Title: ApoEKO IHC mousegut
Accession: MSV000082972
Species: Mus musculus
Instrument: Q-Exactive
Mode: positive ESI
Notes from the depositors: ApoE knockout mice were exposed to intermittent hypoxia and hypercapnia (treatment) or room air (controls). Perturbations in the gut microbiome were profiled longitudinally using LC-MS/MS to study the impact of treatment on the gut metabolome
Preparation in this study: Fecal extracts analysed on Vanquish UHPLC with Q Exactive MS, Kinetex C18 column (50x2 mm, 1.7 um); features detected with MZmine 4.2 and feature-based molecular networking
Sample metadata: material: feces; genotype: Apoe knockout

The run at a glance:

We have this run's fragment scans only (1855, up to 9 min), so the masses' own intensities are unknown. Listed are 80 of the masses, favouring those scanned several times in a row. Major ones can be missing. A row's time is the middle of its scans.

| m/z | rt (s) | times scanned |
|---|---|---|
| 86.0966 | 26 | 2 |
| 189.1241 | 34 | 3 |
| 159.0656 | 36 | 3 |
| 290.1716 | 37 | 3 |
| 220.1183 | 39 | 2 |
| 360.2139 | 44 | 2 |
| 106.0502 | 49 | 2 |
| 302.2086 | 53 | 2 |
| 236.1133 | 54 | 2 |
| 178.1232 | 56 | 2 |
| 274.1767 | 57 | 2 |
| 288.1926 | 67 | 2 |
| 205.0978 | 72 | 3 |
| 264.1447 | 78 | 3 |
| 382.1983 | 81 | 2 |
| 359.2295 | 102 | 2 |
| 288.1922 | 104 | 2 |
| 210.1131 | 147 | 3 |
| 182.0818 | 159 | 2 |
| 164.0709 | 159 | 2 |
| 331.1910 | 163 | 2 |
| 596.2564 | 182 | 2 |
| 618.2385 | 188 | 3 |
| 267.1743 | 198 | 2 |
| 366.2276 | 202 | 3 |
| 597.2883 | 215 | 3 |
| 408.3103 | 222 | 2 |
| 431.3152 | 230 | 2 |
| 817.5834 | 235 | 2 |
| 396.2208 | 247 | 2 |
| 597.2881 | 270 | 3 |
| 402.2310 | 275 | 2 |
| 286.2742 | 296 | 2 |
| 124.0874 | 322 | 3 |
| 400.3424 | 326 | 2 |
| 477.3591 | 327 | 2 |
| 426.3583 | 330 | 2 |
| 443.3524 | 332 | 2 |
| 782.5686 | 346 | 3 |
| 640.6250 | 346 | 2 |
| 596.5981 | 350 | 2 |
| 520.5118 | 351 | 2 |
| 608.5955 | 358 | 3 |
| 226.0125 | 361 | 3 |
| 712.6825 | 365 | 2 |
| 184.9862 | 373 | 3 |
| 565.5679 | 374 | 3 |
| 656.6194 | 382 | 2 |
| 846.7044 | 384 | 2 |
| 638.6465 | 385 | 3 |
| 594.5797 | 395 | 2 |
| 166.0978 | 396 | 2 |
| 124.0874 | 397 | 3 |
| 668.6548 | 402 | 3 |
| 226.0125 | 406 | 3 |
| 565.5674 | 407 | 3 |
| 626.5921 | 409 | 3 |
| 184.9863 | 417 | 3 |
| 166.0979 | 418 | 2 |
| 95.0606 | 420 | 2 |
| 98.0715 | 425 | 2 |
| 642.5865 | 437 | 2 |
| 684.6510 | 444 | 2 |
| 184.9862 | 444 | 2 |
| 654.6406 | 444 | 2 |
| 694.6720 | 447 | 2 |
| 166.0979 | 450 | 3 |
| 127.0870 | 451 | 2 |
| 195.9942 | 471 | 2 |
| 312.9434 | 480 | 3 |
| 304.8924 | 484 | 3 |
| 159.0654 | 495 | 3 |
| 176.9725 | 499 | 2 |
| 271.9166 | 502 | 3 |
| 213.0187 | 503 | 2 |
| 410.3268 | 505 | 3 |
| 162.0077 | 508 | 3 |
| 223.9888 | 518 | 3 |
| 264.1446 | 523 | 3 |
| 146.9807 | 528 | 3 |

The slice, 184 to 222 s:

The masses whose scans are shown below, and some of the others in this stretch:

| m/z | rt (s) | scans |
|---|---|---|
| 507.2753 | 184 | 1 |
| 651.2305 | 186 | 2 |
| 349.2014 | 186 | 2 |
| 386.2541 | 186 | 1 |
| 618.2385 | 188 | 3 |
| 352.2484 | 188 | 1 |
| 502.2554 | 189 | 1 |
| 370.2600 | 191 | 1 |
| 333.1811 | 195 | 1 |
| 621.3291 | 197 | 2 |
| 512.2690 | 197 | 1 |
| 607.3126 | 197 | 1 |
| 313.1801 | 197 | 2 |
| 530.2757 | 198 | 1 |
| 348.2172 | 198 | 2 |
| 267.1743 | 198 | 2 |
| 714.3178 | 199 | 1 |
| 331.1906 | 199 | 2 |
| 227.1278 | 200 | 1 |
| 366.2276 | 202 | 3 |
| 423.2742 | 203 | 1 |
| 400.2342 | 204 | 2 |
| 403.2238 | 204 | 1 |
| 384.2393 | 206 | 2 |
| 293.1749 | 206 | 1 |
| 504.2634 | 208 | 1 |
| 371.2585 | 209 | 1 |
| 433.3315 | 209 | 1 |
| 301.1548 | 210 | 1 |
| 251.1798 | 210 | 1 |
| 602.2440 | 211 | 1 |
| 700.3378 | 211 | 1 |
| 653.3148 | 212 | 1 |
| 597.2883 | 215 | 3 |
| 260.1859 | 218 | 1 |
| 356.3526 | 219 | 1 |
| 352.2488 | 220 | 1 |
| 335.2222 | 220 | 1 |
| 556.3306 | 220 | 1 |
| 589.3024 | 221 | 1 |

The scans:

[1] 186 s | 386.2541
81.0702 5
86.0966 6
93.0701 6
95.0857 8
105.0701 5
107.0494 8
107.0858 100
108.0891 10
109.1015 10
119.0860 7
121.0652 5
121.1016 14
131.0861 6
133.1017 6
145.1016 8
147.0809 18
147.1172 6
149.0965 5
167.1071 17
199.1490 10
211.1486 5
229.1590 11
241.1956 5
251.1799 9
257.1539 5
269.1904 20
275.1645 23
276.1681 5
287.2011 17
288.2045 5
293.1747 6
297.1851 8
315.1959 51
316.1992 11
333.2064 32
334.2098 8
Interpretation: Likely formula C20H32O6 ([M+NH4]+, ion C20H36NO6+).
Peak assignments: m/z 333.2064 C20H29O4+ loss of 2 H2O + NH3; m/z 315.1959 C20H27O3+; m/z 297.1851 C20H25O2+; m/z 293.1747 C17H25O4+; m/z 287.2011 C19H27O2+; m/z 275.1645 C17H23O3+; m/z 269.1904 C19H25O+; m/z 257.1539 C17H21O2+; m/z 251.1799 C19H23+; m/z 241.1956 C18H25+; m/z 211.1486 C16H19+; m/z 199.1490 C15H19+; m/z 167.1071 C10H15O2+; m/z 149.0965 C10H13O+; m/z 147.1172 C11H15+; m/z 147.0809 C10H11O+; m/z 145.1016 C11H13+; m/z 133.1017 C10H13+; m/z 131.0861 C10H11+; m/z 121.1016 C9H13+; m/z 121.0652 C8H9O+; m/z 119.0860 C9H11+; m/z 109.1015 C8H13+; m/z 107.0858 C8H11+; m/z 107.0494 C7H7O+; m/z 105.0701 C8H9+; m/z 95.0857 C7H11+; m/z 93.0701 C7H9+; m/z 81.0702 C6H9+

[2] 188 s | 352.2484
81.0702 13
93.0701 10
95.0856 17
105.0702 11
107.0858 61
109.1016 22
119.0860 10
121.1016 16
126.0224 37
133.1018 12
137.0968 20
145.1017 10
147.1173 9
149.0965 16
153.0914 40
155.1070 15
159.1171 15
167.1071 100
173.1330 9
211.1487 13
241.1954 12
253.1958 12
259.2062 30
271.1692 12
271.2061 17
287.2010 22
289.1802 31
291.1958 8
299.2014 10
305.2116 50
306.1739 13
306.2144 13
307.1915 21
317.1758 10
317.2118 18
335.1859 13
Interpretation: Likely formula C20H30O4 ([M+NH4]+, ion C20H34NO4+).
Ranked candidates for C20H30O4 [M+NH4]+: 9,13-Epidioxy-8(14)-abieten-18-oic acid, CC(C)C12C=C3CCC4C(C)(C(=O)O)CCCC4(C)C3(CC1)OO2 11%; none of these 89%
Peak assignments: m/z 317.2118 C20H29O3+ loss of H2O + NH3; m/z 307.1915 C18H27O4+ loss of C2H7N; m/z 305.2116 C19H29O3+ loss of CH5NO; m/z 299.2014 C20H27O2+ loss of 2 H2O + NH3; m/z 291.1958 C18H27O3+ loss of C2H7NO; m/z 289.1802 C18H25O3+; m/z 287.2010 C19H27O2+; m/z 271.2061 C19H27O+; m/z 271.1692 C18H23O2+; m/z 259.2062 C18H27O+ loss of C2H7NO3; m/z 253.1958 C19H25+; m/z 241.1954 C18H25+; m/z 173.1330 C13H17+; m/z 167.1071 C10H15O2+; m/z 159.1171 C12H15+; m/z 155.1070 C9H15O2+; m/z 153.0914 C9H13O2+; m/z 149.0965 C10H13O+; m/z 147.1173 C11H15+; m/z 145.1017 C11H13+; m/z 137.0968 C9H13O+; m/z 133.1018 C10H13+; m/z 121.1016 C9H13+; m/z 119.0860 C9H11+; m/z 109.1016 C8H13+; m/z 107.0858 C8H11+; m/z 105.0702 C8H9+; m/z 95.0856 C7H11+; m/z 93.0701 C7H9+; m/z 81.0702 C6H9+

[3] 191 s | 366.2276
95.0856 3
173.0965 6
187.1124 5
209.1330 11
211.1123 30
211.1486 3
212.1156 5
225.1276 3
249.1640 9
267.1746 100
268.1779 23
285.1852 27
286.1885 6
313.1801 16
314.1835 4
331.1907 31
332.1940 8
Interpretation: Likely formula C20H28O5 ([M+NH4]+, ion C20H32NO5+).
Peak assignments: m/z 331.1907 C20H27O4+ loss of H2O + NH3; m/z 313.1801 C20H25O3+ loss of 2 H2O + NH3; m/z 285.1852 C19H25O2+; m/z 267.1746 C19H23O+; m/z 249.1640 C19H21+; m/z 187.1124 C13H15O+; m/z 173.0965 C12H13O+

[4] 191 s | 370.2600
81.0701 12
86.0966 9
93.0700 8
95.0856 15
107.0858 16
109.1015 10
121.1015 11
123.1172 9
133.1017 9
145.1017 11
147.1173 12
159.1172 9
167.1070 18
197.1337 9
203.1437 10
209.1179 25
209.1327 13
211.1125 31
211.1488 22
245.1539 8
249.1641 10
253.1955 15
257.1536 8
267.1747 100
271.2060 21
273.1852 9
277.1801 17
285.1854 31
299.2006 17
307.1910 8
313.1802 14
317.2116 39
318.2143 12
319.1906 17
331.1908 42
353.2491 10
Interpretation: Likely formula C20H32O5 ([M+NH4]+, ion C20H36NO5+).
Peak assignments: m/z 317.2116 C20H29O3+ loss of 2 H2O + NH3; m/z 307.1910 C18H27O4+; m/z 299.2006 C20H27O2+; m/z 285.1854 C19H25O2+; m/z 277.1801 C17H25O3+; m/z 273.1852 C18H25O2+; m/z 271.2060 C19H27O+; m/z 267.1747 C19H23O+; m/z 257.1536 C17H21O2+; m/z 253.1955 C19H25+; m/z 209.1179 C12H17O3+; m/z 203.1437 C14H19O+; m/z 197.1337 C15H17+; m/z 167.1070 C10H15O2+; m/z 159.1172 C12H15+; m/z 147.1173 C11H15+; m/z 145.1017 C11H13+; m/z 133.1017 C10H13+; m/z 123.1172 C9H15+; m/z 121.1015 C9H13+; m/z 109.1015 C8H13+; m/z 107.0858 C8H11+; m/z 95.0856 C7H11+; m/z 93.0700 C7H9+; m/z 81.0701 C6H9+

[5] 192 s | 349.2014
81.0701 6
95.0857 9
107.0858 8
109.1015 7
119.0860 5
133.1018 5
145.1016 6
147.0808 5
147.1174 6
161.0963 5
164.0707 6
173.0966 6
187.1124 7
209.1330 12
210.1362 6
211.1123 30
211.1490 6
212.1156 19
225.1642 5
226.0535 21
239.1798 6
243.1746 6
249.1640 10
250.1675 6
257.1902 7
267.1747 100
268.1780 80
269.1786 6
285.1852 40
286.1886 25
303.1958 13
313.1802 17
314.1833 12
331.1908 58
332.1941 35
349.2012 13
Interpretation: Likely formula C20H28O5 ([M+H]+, ion C20H29O5+). Likely class: Prenol lipids.
Peak assignments: m/z 349.2012 C20H29O5+ precursor; m/z 331.1908 C20H27O4+ loss of H2O; m/z 313.1802 C20H25O3+ loss of 2 H2O; m/z 303.1958 C19H27O3+ loss of CH2O2; m/z 285.1852 C19H25O2+ loss of CH2O2 + H2O; m/z 267.1747 C19H23O+; m/z 257.1902 C18H25O+ loss of C2H4O4; m/z 249.1640 C19H21+; m/z 243.1746 C17H23O+; m/z 239.1798 C18H23+; m/z 225.1642 C17H21+; m/z 211.1490 C16H19+; m/z 187.1124 C13H15O+; m/z 173.0966 C12H13O+; m/z 161.0963 C11H13O+; m/z 147.1174 C11H15+; m/z 147.0808 C10H11O+; m/z 145.1016 C11H13+; m/z 133.1018 C10H13+; m/z 119.0860 C9H11+; m/z 109.1015 C8H13+; m/z 107.0858 C8H11+; m/z 95.0857 C7H11+; m/z 81.0701 C6H9+

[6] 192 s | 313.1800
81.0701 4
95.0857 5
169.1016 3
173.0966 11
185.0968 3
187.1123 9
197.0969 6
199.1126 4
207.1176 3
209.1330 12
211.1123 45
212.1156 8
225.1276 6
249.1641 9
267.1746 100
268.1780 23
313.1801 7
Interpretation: Elutes with scan 3, and the two masses fit one molecule, C20H28O5, as [M+NH4]+ there and [M+H-2H2O]+ here. So this ion is probably C20H25O3+.
Peak assignments: m/z 313.1801 C20H25O3+ precursor; m/z 267.1746 C19H23O+ loss of CH2O2; m/z 249.1641 C19H21+ loss of CH2O2 + H2O; m/z 225.1276 C16H17O+ loss of C4H8O2; m/z 211.1123 C15H15O+; m/z 209.1330 C16H17+; m/z 197.0969 C14H13O+; m/z 187.1123 C13H15O+; m/z 173.0966 C12H13O+; m/z 95.0857 C7H11+; m/z 81.0701 C6H9+

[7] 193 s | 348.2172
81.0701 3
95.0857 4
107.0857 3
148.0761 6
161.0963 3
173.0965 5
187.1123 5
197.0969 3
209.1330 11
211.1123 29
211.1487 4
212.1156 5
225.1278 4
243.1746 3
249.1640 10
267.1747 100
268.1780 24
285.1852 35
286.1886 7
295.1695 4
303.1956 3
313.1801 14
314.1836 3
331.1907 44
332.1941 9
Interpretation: Likely formula C20H26O4 ([M+NH4]+, ion C20H30NO4+).
Ranked candidates for C20H26O4 [M+NH4]+: C=C(CO)c1ccc2c(c1)C(O)CC1C(C)(C(=O)O)CCCC21C 7%; 15-Hydroxy-7-oxodehydroabietic acid, CC(C)(O)c1ccc2c(c1)C(=O)CC1C(C)(C(=O)O)CCCC21C 3%; none of these 90%
Peak assignments: m/z 331.1907 C20H27O4+ loss of NH3; m/z 313.1801 C20H25O3+ loss of H2O + NH3; m/z 285.1852 C19H25O2+ loss of CH5NO2; m/z 267.1747 C19H23O+; m/z 249.1640 C19H21+; m/z 211.1487 C16H19+; m/z 187.1123 C13H15O+; m/z 173.0965 C12H13O+

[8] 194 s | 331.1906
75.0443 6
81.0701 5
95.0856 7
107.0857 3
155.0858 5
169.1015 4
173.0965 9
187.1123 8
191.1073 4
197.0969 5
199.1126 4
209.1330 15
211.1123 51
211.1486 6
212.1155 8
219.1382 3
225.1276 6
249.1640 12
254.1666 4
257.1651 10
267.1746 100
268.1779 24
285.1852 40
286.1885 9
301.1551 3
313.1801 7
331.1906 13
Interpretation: Comes out with scan 3, and together they fit one molecule, C20H28O5, as [M+NH4]+ there and [M+H-H2O]+ here. That would make the ion C20H27O4+.
Peak assignments: m/z 331.1906 C20H27O4+ precursor; m/z 313.1801 C20H25O3+ loss of H2O; m/z 285.1852 C19H25O2+ loss of CH2O2; m/z 267.1746 C19H23O+ loss of CH2O2 + H2O; m/z 249.1640 C19H21+; m/z 225.1276 C16H17O+; m/z 211.1486 C16H19+; m/z 211.1123 C15H15O+; m/z 209.1330 C16H17+; m/z 197.0969 C14H13O+; m/z 187.1123 C13H15O+; m/z 173.0965 C12H13O+; m/z 155.0858 C12H11+; m/z 95.0856 C7H11+; m/z 81.0701 C6H9+; m/z 75.0443 C3H7O2+

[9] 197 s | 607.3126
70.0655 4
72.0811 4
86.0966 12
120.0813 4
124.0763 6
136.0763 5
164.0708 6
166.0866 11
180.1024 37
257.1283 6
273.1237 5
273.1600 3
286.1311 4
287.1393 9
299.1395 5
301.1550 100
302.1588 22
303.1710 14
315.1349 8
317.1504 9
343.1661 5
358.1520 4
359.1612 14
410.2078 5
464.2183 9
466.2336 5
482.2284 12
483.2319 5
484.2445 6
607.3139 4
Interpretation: Likely formula C33H42N4O7 ([M+H]+, ion C33H43N4O7+).
Peak assignments: m/z 607.3139 C33H43N4O7+ precursor; m/z 484.2445 C26H34N3O6+; m/z 482.2284 C26H32N3O6+; m/z 466.2336 C26H32N3O5+; m/z 464.2183 C26H30N3O5+; m/z 410.2078 C23H28N3O4+; m/z 359.1612 C19H23N2O5+; m/z 343.1661 C19H23N2O4+; m/z 317.1504 C17H21N2O4+; m/z 315.1349 C17H19N2O4+; m/z 303.1710 C17H23N2O3+; m/z 301.1550 C17H21N2O3+; m/z 299.1395 C17H19N2O3+; m/z 287.1393 C16H19N2O3+; m/z 273.1237 C15H17N2O3+; m/z 257.1283 C15H17N2O2+; m/z 180.1024 C10H14NO2+; m/z 166.0866 C9H12NO2+; m/z 164.0708 C9H10NO2+; m/z 136.0763 C8H10NO+; m/z 124.0763 C7H10NO+; m/z 120.0813 C8H10N+; m/z 86.0966 C5H12N+; m/z 72.0811 C4H10N+

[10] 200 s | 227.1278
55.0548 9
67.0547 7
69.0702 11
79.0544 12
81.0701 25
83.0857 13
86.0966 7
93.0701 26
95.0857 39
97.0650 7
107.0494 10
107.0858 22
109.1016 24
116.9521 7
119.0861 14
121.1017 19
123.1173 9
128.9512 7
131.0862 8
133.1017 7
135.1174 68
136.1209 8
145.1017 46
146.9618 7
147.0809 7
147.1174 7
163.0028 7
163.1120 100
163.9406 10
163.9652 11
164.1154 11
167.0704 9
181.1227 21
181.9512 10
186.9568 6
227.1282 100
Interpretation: Likely formula C12H18O4 ([M+H]+, ion C12H19O4+).
Peak assignments: m/z 227.1282 C12H19O4+ precursor; m/z 181.1227 C11H17O2+ loss of CH2O2; m/z 167.0704 C9H11O3+ loss of C3H8O; m/z 163.1120 C11H15O+ loss of CH2O2 + H2O; m/z 147.1174 C11H15+ loss of CH4O4; m/z 147.0809 C10H11O+; m/z 145.1017 C11H13+; m/z 135.1174 C10H15+ loss of C2H4O4; m/z 133.1017 C10H13+ loss of C2H6O4; m/z 131.0862 C10H11+; m/z 123.1173 C9H15+; m/z 121.1017 C9H13+; m/z 119.0861 C9H11+; m/z 109.1016 C8H13+; m/z 107.0858 C8H11+; m/z 107.0494 C7H7O+; m/z 97.0650 C6H9O+; m/z 95.0857 C7H11+; m/z 93.0701 C7H9+; m/z 83.0857 C6H11+; m/z 81.0701 C6H9+; m/z 79.0544 C6H7+; m/z 69.0702 C5H9+; m/z 67.0547 C5H7+; m/z 55.0548 C4H7+

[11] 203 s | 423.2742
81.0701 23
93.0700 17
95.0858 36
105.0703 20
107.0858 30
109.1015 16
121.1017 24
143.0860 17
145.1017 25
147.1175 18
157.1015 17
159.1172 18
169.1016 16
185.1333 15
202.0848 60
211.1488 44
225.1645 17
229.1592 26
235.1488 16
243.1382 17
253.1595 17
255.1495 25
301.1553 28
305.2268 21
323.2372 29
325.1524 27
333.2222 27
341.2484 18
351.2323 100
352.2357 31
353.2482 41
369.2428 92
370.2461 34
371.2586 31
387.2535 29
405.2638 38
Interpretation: Likely formula C24H38O6 ([M+H]+, ion C24H39O6+). Likely class: Steroids and steroid derivatives.
Ranked candidates for C24H38O6 [M+H]+: CC(CCC(=O)O)C1CCC2C3C(O)CC4CC(O)CCC4(C)C3C(=O)C(O)C12C 15%; CC(CCC(=O)O)C1CCC2C3C(=O)C(O)C4CC(O)CCC4(C)C3CC(O)C12C 10%; none of these 75%
Peak assignments: m/z 405.2638 C24H37O5+ loss of H2O; m/z 387.2535 C24H35O4+ loss of 2 H2O; m/z 369.2428 C24H33O3+ loss of 3 H2O; m/z 351.2323 C24H31O2+; m/z 341.2484 C23H33O2+; m/z 333.2222 C24H29O+; m/z 323.2372 C23H31O+; m/z 305.2268 C23H29+; m/z 229.1592 C16H21O+; m/z 225.1645 C17H21+; m/z 211.1488 C16H19+; m/z 185.1333 C14H17+; m/z 169.1016 C13H13+; m/z 159.1172 C12H15+; m/z 157.1015 C12H13+; m/z 147.1175 C11H15+; m/z 145.1017 C11H13+; m/z 143.0860 C11H11+; m/z 121.1017 C9H13+; m/z 109.1015 C8H13+; m/z 107.0858 C8H11+; m/z 105.0703 C8H9+; m/z 95.0858 C7H11+; m/z 93.0700 C7H9+; m/z 81.0701 C6H9+

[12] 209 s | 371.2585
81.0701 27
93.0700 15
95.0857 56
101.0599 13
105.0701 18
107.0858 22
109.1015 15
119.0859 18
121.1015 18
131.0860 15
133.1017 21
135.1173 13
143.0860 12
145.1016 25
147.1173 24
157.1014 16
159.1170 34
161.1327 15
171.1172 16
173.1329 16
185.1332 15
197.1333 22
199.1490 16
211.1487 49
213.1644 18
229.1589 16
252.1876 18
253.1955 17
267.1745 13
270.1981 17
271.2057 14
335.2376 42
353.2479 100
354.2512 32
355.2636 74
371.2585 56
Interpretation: The ion is C24H35O3+. Likely class: Steroids and steroid derivatives.
Peak assignments: m/z 371.2585 C24H35O3+ precursor; m/z 353.2479 C24H33O2+ loss of H2O; m/z 335.2376 C24H31O+ loss of 2 H2O; m/z 271.2057 C19H27O+; m/z 270.1981 C19H26O+•; m/z 267.1745 C19H23O+; m/z 253.1955 C19H25+; m/z 252.1876 C19H24+•; m/z 229.1589 C16H21O+; m/z 213.1644 C16H21+; m/z 211.1487 C16H19+; m/z 199.1490 C15H19+; m/z 197.1333 C15H17+; m/z 185.1332 C14H17+; m/z 173.1329 C13H17+; m/z 171.1172 C13H15+; m/z 161.1327 C12H17+; m/z 159.1170 C12H15+; m/z 157.1014 C12H13+; m/z 147.1173 C11H15+; m/z 145.1016 C11H13+; m/z 143.0860 C11H11+; m/z 135.1173 C10H15+; m/z 133.1017 C10H13+; m/z 131.0860 C10H11+; m/z 121.1015 C9H13+; m/z 119.0859 C9H11+; m/z 109.1015 C8H13+; m/z 107.0858 C8H11+; m/z 105.0701 C8H9+; m/z 101.0599 C5H9O2+; m/z 95.0857 C7H11+; m/z 93.0700 C7H9+; m/z 81.0701 C6H9+

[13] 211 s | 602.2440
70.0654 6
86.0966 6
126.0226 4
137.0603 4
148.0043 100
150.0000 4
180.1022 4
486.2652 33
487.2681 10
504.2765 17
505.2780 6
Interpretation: C26H45NO9S2, [M+Na]+: CC(CCC(=O)NCCS(=O)(=O)O)C1CCC2C3CCC4CC(OS(=O)(=O)O)CCC4(C)C3CC(O)C12C or an isomer (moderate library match). Could also be CC(CCC(=O)NCCS(=O)(=O)O)C1CCC2C3C(O)CC4CC(OS(=O)(=O)O)CCC4(C)C3CCC12C.
Peak assignments: m/z 504.2765 C26H43NNaO5S+ loss of H2O4S; m/z 148.0043 C2H7NNaO3S+

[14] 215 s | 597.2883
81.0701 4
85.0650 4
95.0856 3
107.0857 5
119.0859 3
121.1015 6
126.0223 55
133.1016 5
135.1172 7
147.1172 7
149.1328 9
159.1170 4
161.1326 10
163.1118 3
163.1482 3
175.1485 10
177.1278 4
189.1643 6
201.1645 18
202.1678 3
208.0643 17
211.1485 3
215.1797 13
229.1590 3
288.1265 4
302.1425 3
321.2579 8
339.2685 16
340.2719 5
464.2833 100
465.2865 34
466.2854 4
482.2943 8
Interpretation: Comes out with scan 13, and together they fit one molecule, C26H45NO9S2, as [M+Na]+ there and [M+NH4]+ here. Without that clue: Taurochenodeoxycholic acid 3-sulfate, CC(CCC(=O)NCCS(=O)(=O)O)C1CCC2C3C(O)CC4CC(OS(=O)(=O)O)CCC4(C)C3CCC12C or a close isomer (C26H45NO9S2, [M+NH4]+). Likely class: Steroids and steroid derivatives.
Ranked candidates for C26H45NO9S2 [M+NH4]+: Taurochenodeoxycholic acid 3-sulfate, CC(CCC(=O)NCCS(=O)(=O)O)C1CCC2C3C(O)CC4CC(OS(=O)(=O)O)CCC4(C)C3CCC12C 38%; Taurochenodeoxycholic acid 7-sulfate, CC(CCC(=O)NCCS(=O)(=O)O)C1CCC2C3C(OS(=O)(=O)O)CC4CC(O)CCC4(C)C3CCC12C 12%; taurodeoxycholic acid 3-sulfate, CC(CCC(=O)NCCS(=O)(=O)O)C1CCC2C3CCC4CC(OS(=O)(=O)O)CCC4(C)C3CC(O)C12C 9%; none of these 41%
Peak assignments: m/z 339.2685 C24H35O+; m/z 215.1797 C16H23+; m/z 208.0643 C7H14NO4S+; m/z 201.1645 C15H21+; m/z 189.1643 C14H21+; m/z 177.1278 C12H17O+; m/z 175.1485 C13H19+; m/z 161.1326 C12H17+; m/z 149.1328 C11H17+; m/z 147.1172 C11H15+; m/z 135.1172 C10H15+; m/z 133.1016 C10H13+; m/z 126.0223 C2H8NO3S+; m/z 121.1015 C9H13+; m/z 107.0857 C8H11+; m/z 81.0701 C6H9+

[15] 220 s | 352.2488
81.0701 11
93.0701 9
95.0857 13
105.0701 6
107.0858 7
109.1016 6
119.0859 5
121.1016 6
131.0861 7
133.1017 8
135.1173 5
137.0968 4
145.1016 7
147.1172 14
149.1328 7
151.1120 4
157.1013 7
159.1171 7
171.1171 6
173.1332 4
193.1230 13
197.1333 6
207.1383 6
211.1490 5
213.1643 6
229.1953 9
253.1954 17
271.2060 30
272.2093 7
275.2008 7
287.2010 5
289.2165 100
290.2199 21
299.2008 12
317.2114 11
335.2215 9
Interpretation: Likely formula C20H30O4 ([M+NH4]+, ion C20H34NO4+).
Peak assignments: m/z 335.2215 C20H31O4+ loss of NH3; m/z 317.2114 C20H29O3+ loss of H2O + NH3; m/z 299.2008 C20H27O2+ loss of 2 H2O + NH3; m/z 289.2165 C19H29O2+ loss of CH5NO2; m/z 287.2010 C19H27O2+; m/z 275.2008 C18H27O2+ loss of C2H7NO2; m/z 271.2060 C19H27O+; m/z 253.1954 C19H25+; m/z 229.1953 C17H25+; m/z 207.1383 C13H19O2+; m/z 193.1230 C12H17O2+; m/z 173.1332 C13H17+; m/z 171.1171 C13H15+; m/z 159.1171 C12H15+; m/z 157.1013 C12H13+; m/z 149.1328 C11H17+; m/z 147.1172 C11H15+; m/z 145.1016 C11H13+; m/z 135.1173 C10H15+; m/z 133.1017 C10H13+; m/z 131.0861 C10H11+; m/z 121.1016 C9H13+; m/z 119.0859 C9H11+; m/z 109.1016 C8H13+; m/z 107.0858 C8H11+; m/z 105.0701 C8H9+; m/z 95.0857 C7H11+; m/z 93.0701 C7H9+; m/z 81.0701 C6H9+

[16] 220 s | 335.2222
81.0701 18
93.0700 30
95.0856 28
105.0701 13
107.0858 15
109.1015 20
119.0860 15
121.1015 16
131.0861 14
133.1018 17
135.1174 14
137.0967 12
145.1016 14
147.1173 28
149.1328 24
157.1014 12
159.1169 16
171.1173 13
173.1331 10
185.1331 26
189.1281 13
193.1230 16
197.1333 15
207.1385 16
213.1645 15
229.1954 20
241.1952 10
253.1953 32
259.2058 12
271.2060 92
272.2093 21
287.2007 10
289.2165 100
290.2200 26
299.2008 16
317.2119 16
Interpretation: Comes out with scan 15, and together they fit one molecule, C20H30O4, as [M+NH4]+ there and [M+H]+ here. That would make the ion C20H31O4+.
Ranked candidates for C20H30O4 [M+H]+: Agathic acid, C=C1CCC2C(C)(C(=O)O)CCCC2(C)C1CCC(C)=CC(=O)O 16%; C=CC1(C)CC(O)C2(CCC3C(C)(C(=O)O)CCCC3(C)C2=O)C1 11%; CC1(C(=O)O)CCCC2(C)C3CCC4CC3(CCC12)CC4C(=O)O 7%; none of these 66%
Peak assignments: m/z 317.2119 C20H29O3+ loss of H2O; m/z 299.2008 C20H27O2+ loss of 2 H2O; m/z 289.2165 C19H29O2+ loss of CH2O2; m/z 287.2007 C19H27O2+ loss of CH4O2; m/z 271.2060 C19H27O+ loss of CH2O2 + H2O; m/z 259.2058 C18H27O+ loss of C2H4O3; m/z 253.1953 C19H25+; m/z 241.1952 C18H25+ loss of C2H6O4; m/z 229.1954 C17H25+; m/z 213.1645 C16H21+; m/z 207.1385 C13H19O2+; m/z 193.1230 C12H17O2+; m/z 189.1281 C13H17O+; m/z 185.1331 C14H17+; m/z 173.1331 C13H17+; m/z 171.1173 C13H15+; m/z 159.1169 C12H15+; m/z 157.1014 C12H13+; m/z 149.1328 C11H17+; m/z 147.1173 C11H15+; m/z 145.1016 C11H13+; m/z 137.0967 C9H13O+; m/z 135.1174 C10H15+; m/z 133.1018 C10H13+; m/z 131.0861 C10H11+; m/z 121.1015 C9H13+; m/z 119.0860 C9H11+; m/z 109.1015 C8H13+; m/z 107.0858 C8H11+; m/z 105.0701 C8H9+; m/z 95.0856 C7H11+; m/z 93.0700 C7H9+; m/z 81.0701 C6H9+

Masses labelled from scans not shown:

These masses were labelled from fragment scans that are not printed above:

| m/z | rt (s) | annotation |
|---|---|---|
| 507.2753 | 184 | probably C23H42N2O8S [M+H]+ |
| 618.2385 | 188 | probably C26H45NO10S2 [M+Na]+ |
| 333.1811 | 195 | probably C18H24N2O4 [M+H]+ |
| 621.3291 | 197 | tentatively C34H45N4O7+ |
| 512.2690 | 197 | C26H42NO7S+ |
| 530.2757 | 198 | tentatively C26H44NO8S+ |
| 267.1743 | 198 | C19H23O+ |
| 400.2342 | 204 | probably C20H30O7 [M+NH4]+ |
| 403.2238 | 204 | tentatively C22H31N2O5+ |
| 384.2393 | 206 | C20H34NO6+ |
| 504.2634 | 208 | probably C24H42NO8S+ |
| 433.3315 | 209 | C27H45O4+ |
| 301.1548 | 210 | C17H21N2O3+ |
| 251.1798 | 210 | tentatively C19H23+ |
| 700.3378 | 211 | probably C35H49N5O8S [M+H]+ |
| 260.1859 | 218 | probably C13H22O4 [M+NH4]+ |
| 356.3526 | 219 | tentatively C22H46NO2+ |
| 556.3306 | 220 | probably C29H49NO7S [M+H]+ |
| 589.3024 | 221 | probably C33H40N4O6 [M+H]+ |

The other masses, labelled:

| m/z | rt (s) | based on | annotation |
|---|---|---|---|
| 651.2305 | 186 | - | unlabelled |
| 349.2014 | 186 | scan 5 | probably C20H28O5 [M+H]+ |
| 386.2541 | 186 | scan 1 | probably C20H32O6 [M+NH4]+ |
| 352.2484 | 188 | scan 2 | probably C20H30O4 [M+NH4]+ |
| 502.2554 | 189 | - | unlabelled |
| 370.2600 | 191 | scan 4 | probably C20H32O5 [M+NH4]+ |
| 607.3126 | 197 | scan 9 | probably C33H42N4O7 [M+H]+ |
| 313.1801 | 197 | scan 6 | C20H25O3+ |
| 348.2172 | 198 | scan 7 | probably C20H26O4 [M+NH4]+ |
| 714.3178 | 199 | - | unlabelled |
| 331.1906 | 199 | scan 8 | C20H27O4+ |
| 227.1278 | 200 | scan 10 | probably C12H18O4 [M+H]+ |
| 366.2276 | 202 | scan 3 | probably C20H28O5 [M+NH4]+ |
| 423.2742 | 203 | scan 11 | probably C24H38O6 [M+H]+ |
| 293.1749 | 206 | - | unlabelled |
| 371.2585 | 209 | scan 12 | C24H35O3+ |
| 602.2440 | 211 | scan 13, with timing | tentatively CC(CCC(=O)NCCS(=O)(=O)O)C1CCC2C3CCC4CC(OS(=O)(=O)O)CCC4(C)C3CC(O)C12C or an isomer, C26H45NO9S2 [M+Na]+, though it may just be [M+Na]+ of the molecule that gives 597.2883 (Taurochenodeoxycholic acid 3-sulfate or an isomer) |
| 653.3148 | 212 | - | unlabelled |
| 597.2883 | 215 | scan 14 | Taurochenodeoxycholic acid 3-sulfate or an isomer, C26H45NO9S2 [M+NH4]+ |
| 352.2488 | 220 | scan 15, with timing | probably [M+NH4]+ of the molecule that gives 335.2222 (C20H30O4) |
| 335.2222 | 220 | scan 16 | probably C20H30O4 [M+H]+ |

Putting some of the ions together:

- At 220 s, 2 masses probably come from one molecule, C20H30O4: 335.2222 [M+H]+ and 352.2488 [M+NH4]+.